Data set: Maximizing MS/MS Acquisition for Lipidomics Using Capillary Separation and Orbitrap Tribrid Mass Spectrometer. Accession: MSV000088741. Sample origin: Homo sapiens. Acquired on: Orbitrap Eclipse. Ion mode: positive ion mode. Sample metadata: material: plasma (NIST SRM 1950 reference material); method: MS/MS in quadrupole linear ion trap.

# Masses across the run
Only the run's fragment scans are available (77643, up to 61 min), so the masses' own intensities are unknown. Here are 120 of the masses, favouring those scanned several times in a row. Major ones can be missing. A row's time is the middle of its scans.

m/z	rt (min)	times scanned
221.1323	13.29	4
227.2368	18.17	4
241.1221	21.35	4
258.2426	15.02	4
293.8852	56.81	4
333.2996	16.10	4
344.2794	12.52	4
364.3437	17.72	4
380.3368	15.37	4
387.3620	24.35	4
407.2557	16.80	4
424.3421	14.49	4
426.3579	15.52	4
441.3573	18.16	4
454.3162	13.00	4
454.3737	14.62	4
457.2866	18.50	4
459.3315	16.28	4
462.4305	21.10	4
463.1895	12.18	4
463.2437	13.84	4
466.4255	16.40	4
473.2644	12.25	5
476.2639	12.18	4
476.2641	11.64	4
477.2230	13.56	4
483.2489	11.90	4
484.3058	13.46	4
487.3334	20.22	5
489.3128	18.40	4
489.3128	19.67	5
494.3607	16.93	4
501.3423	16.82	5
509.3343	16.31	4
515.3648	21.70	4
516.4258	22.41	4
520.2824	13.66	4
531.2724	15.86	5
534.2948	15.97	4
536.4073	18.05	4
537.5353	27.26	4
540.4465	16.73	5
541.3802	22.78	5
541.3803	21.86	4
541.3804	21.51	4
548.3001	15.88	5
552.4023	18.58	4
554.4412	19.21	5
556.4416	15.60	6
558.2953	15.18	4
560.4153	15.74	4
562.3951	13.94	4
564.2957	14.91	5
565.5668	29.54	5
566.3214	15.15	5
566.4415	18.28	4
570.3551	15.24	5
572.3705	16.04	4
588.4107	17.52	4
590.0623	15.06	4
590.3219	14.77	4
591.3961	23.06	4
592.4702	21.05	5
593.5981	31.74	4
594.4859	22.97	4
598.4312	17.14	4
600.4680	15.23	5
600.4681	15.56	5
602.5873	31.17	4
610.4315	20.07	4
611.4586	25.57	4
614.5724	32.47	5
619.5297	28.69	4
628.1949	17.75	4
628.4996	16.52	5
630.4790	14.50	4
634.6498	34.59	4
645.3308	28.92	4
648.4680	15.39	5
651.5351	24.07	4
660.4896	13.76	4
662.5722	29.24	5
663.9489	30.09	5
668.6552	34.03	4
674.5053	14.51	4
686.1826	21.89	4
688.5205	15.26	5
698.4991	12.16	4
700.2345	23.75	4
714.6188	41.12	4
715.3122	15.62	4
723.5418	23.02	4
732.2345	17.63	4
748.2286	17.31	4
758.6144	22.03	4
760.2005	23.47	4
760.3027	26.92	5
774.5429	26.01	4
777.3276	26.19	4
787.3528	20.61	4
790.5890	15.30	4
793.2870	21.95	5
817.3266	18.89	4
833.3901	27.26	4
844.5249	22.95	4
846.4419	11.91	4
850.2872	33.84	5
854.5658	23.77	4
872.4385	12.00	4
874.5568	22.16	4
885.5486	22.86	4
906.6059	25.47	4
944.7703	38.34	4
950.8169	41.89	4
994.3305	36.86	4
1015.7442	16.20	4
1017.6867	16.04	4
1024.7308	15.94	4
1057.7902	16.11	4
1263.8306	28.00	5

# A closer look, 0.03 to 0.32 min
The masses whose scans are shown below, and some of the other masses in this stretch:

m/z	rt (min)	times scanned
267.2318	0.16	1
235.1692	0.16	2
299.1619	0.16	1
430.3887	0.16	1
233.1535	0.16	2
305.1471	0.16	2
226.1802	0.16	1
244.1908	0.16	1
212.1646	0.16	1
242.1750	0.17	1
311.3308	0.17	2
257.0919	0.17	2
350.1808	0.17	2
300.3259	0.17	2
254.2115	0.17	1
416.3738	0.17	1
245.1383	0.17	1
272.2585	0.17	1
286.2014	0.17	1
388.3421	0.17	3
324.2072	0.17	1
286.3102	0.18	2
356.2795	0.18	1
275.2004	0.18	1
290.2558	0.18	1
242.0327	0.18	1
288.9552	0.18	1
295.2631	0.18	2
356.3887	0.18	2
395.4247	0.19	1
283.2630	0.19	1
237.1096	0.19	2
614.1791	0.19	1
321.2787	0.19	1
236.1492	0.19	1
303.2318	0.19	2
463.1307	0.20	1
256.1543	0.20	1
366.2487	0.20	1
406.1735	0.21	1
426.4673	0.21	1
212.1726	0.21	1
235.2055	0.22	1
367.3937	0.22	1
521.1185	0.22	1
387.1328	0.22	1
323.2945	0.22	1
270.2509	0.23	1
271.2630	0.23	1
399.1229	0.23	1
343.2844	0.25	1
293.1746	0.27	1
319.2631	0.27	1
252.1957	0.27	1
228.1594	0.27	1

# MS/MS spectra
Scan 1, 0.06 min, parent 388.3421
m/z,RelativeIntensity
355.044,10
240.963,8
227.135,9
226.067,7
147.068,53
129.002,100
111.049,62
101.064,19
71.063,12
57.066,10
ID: Tentative composition C22H46NO4+. Some main peaks are unassigned, so the spectrum may be mixed.

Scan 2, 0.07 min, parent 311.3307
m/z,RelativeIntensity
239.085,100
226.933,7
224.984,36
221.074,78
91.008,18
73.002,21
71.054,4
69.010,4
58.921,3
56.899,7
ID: Likely siloxane background ion. A better scan would help confirm this. Confidence 0.93.

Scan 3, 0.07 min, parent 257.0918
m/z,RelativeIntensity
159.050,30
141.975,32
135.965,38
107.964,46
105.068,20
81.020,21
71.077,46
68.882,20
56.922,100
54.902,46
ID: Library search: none. No formula scored well.

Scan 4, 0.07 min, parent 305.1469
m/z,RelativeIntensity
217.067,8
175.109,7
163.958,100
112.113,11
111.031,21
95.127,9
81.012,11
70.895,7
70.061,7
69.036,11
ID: Tentative composition C14H22N2NaO4+. Another ion of the same compound would help confirm this. Some main peaks are unassigned, so the spectrum may be mixed.

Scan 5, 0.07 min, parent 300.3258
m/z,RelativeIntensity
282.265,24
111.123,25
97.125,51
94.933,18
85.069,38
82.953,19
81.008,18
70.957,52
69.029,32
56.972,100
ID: Tentative composition C19H42NO+. A better scan would help confirm this. Some main peaks are unassigned, so the spectrum may be mixed.

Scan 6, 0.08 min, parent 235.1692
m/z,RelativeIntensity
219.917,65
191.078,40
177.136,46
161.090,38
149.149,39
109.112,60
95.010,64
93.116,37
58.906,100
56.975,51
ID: Tentative composition C15H23O2+. Some main peaks are unassigned, so the spectrum may be mixed.

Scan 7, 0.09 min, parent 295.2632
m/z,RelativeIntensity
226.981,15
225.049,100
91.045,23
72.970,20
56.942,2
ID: Likely siloxane background ion. A better scan would help confirm this. Confidence 0.93.

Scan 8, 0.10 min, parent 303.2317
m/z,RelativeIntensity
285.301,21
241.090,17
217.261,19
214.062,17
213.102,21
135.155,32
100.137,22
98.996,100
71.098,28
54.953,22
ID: Tentative composition C20H31O2+. Some main peaks are unassigned, so the spectrum may be mixed.

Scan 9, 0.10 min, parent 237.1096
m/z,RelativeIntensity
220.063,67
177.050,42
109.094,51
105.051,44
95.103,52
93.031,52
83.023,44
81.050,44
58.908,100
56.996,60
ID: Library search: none. No formula scored well.

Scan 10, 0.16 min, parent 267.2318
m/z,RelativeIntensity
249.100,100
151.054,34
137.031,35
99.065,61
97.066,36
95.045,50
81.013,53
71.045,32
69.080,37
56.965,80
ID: Tentative composition C17H31O2+. Some main peaks are unassigned, so the spectrum may be mixed.

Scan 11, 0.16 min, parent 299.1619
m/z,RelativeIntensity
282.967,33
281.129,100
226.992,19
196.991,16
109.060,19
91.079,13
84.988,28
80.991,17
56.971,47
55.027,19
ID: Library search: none. No formula scored well.

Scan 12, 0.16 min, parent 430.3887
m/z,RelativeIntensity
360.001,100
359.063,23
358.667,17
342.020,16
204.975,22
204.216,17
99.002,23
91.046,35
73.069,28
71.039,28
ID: Tentative composition C25H52NO4+. Some main peaks are unassigned, so the spectrum may be mixed.

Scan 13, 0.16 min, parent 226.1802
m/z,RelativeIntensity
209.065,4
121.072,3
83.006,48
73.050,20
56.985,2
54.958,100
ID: Tentative composition C13H24NO2+. Some main peaks are unassigned, so the spectrum may be mixed.

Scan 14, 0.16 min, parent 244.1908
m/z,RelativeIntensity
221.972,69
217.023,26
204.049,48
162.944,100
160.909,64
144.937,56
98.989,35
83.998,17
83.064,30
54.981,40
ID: Tentative composition C13H26NO3+. Some main peaks are unassigned, so the spectrum may be mixed.

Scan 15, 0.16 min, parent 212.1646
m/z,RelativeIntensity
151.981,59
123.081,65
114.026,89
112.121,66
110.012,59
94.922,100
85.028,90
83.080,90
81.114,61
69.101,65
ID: Tentative composition C12H22NO2+.

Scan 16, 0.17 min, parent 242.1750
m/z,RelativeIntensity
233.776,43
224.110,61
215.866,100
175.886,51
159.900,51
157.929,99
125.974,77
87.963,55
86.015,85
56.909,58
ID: Tentative composition C13H24NO3+. Some main peaks are unassigned, so the spectrum may be mixed.

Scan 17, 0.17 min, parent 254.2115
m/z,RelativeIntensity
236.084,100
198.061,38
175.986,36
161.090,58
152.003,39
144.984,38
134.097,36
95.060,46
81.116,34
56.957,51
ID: Tentative composition C15H28NO2+. Some main peaks are unassigned, so the spectrum may be mixed.

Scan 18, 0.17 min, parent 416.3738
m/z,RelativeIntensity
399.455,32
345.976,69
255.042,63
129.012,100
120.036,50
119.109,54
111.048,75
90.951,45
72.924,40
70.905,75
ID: Tentative composition C24H50NO4+. Some main peaks are unassigned, so the spectrum may be mixed.

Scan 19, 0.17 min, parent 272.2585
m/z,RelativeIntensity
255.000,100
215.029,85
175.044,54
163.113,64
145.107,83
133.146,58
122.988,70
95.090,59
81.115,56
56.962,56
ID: Tentative composition C16H34NO2+. Some main peaks are unassigned, so the spectrum may be mixed.

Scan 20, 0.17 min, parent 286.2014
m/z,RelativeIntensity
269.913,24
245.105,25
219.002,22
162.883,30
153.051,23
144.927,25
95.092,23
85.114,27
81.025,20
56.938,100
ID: Tentative composition C15H28NO4+. Some main peaks are unassigned, so the spectrum may be mixed.

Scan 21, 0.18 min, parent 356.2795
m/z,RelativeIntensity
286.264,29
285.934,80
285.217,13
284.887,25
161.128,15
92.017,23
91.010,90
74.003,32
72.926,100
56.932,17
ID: Tentative composition C20H38NO4+. Some main peaks are unassigned, so the spectrum may be mixed.

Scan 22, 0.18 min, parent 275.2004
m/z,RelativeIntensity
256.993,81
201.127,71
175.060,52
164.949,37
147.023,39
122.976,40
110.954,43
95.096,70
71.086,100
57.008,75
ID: Tentative composition C18H27O2+. Some main peaks are unassigned, so the spectrum may be mixed.

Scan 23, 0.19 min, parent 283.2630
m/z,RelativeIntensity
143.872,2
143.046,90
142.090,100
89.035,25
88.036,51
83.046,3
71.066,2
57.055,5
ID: Tentative composition C18H35O2+. Some main peaks are unassigned, so the spectrum may be mixed.

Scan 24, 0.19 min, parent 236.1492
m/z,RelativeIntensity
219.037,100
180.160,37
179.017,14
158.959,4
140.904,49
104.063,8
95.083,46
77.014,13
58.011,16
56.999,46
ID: Tentative composition C10H22NO5+. Another ion of the same compound would help confirm this. Some main peaks are unassigned, so the spectrum may be mixed.

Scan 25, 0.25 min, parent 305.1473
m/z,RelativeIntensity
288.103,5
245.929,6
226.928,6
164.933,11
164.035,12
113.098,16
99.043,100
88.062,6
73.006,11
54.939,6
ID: Tentative composition C14H22N2NaO4+. Another ion of the same compound would help confirm this. Confidence 0.71.
Peak formulas, by exact mass: 99.043: C5H7O2+

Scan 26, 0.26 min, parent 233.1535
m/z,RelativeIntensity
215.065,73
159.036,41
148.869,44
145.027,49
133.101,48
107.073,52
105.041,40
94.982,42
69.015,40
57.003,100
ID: Tentative composition C15H21O2+. Some main peaks are unassigned, so the spectrum may be mixed.

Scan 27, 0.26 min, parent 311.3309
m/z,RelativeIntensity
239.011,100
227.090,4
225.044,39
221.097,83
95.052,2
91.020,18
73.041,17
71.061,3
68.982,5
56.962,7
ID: Likely siloxane background ion. A better scan would help confirm this. Confidence 0.93.

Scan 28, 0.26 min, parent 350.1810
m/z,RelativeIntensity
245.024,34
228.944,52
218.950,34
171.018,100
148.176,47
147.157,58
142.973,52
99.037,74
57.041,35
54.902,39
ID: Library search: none. No formula scored well.

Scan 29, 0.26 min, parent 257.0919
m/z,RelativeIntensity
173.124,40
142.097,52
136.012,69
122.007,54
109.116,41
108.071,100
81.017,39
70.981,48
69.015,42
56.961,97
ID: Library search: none. No formula scored well.

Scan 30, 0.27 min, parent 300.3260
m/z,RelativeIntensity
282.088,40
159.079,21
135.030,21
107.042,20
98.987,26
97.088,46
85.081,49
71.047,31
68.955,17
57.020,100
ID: Tentative composition C19H42NO+. Some main peaks are unassigned, so the spectrum may be mixed.

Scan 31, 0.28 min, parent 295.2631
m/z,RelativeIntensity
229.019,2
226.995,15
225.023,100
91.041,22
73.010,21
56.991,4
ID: Likely siloxane background ion. A better scan would help confirm this. Confidence 0.93.

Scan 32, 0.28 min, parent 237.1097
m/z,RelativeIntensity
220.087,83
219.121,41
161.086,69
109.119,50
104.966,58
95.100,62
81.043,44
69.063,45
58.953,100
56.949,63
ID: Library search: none. No formula scored well.

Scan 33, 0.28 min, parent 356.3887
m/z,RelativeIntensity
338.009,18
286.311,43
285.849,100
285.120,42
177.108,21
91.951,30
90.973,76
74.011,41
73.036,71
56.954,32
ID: Tentative composition C23H50NO+. Some main peaks are unassigned, so the spectrum may be mixed.

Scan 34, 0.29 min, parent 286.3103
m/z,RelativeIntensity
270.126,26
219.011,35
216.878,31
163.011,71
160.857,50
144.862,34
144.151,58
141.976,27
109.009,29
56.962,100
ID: Tentative composition C18H40NO+. Some main peaks are unassigned, so the spectrum may be mixed.

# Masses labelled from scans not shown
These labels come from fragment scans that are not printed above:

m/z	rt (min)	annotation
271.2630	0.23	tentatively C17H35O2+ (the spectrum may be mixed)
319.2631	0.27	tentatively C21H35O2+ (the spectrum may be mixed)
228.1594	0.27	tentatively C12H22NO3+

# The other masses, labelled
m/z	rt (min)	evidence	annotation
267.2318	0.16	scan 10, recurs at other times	tentatively C17H31O2+ (the spectrum may be mixed) (perhaps background, or a peak's tail)
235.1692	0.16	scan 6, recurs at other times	tentatively C15H23O2+ (the spectrum may be mixed) (perhaps background, or a peak's tail)
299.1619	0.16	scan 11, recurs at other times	unknown (perhaps background, or a peak's tail)
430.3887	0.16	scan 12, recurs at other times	tentatively C25H52NO4+ (the spectrum may be mixed) (perhaps background, or a peak's tail)
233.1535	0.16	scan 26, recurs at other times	tentatively C15H21O2+ (the spectrum may be mixed) (perhaps background, or a peak's tail)
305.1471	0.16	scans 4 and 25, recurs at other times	tentatively C14H22N2NaO4+ (the spectrum may be mixed) (perhaps background, or a peak's tail)
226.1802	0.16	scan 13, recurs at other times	tentatively C13H24NO2+ (the spectrum may be mixed) (perhaps background, or a peak's tail)
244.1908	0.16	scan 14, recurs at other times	tentatively C13H26NO3+ (the spectrum may be mixed) (perhaps background, or a peak's tail)
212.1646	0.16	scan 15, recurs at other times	tentatively C12H22NO2+ (perhaps background, or a peak's tail)
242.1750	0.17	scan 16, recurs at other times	tentatively C13H24NO3+ (the spectrum may be mixed) (perhaps background, or a peak's tail)
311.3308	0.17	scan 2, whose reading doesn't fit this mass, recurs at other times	unknown (perhaps background, or a peak's tail)
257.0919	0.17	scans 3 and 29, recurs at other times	unknown (perhaps background, or a peak's tail)
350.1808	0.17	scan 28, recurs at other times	unknown (perhaps background, or a peak's tail)
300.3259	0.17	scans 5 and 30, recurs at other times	tentatively C19H42NO+ (the spectrum may be mixed) (perhaps background, or a peak's tail)
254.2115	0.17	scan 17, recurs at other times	tentatively C15H28NO2+ (the spectrum may be mixed) (perhaps background, or a peak's tail)
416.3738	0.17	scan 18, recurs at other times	tentatively C24H50NO4+ (the spectrum may be mixed) (perhaps background, or a peak's tail)
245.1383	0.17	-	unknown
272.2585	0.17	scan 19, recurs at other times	tentatively C16H34NO2+ (the spectrum may be mixed) (perhaps background, or a peak's tail)
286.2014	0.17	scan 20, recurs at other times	tentatively C15H28NO4+ (the spectrum may be mixed) (perhaps background, or a peak's tail)
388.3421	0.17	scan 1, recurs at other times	tentatively C22H46NO4+ (the spectrum may be mixed) (perhaps background, or a peak's tail)
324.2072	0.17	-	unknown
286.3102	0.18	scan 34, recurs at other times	tentatively C18H40NO+ (the spectrum may be mixed) (perhaps background, or a peak's tail)
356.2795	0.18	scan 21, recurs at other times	tentatively C20H38NO4+ (the spectrum may be mixed) (perhaps background, or a peak's tail)
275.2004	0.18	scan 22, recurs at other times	tentatively C18H27O2+ (the spectrum may be mixed) (perhaps background, or a peak's tail)
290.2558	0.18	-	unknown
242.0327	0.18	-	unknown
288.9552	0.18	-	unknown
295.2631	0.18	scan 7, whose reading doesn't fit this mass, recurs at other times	unknown (perhaps background, or a peak's tail)
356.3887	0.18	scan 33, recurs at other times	tentatively C23H50NO+ (the spectrum may be mixed) (perhaps background, or a peak's tail)
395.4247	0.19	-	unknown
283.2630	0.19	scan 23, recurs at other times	tentatively C18H35O2+ (the spectrum may be mixed) (perhaps background, or a peak's tail)
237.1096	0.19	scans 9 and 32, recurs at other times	unknown (perhaps background, or a peak's tail)
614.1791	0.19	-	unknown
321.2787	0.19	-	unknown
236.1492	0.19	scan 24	tentatively C10H22NO5+ (the spectrum may be mixed)
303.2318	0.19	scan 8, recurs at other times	tentatively C20H31O2+ (the spectrum may be mixed) (perhaps background, or a peak's tail)
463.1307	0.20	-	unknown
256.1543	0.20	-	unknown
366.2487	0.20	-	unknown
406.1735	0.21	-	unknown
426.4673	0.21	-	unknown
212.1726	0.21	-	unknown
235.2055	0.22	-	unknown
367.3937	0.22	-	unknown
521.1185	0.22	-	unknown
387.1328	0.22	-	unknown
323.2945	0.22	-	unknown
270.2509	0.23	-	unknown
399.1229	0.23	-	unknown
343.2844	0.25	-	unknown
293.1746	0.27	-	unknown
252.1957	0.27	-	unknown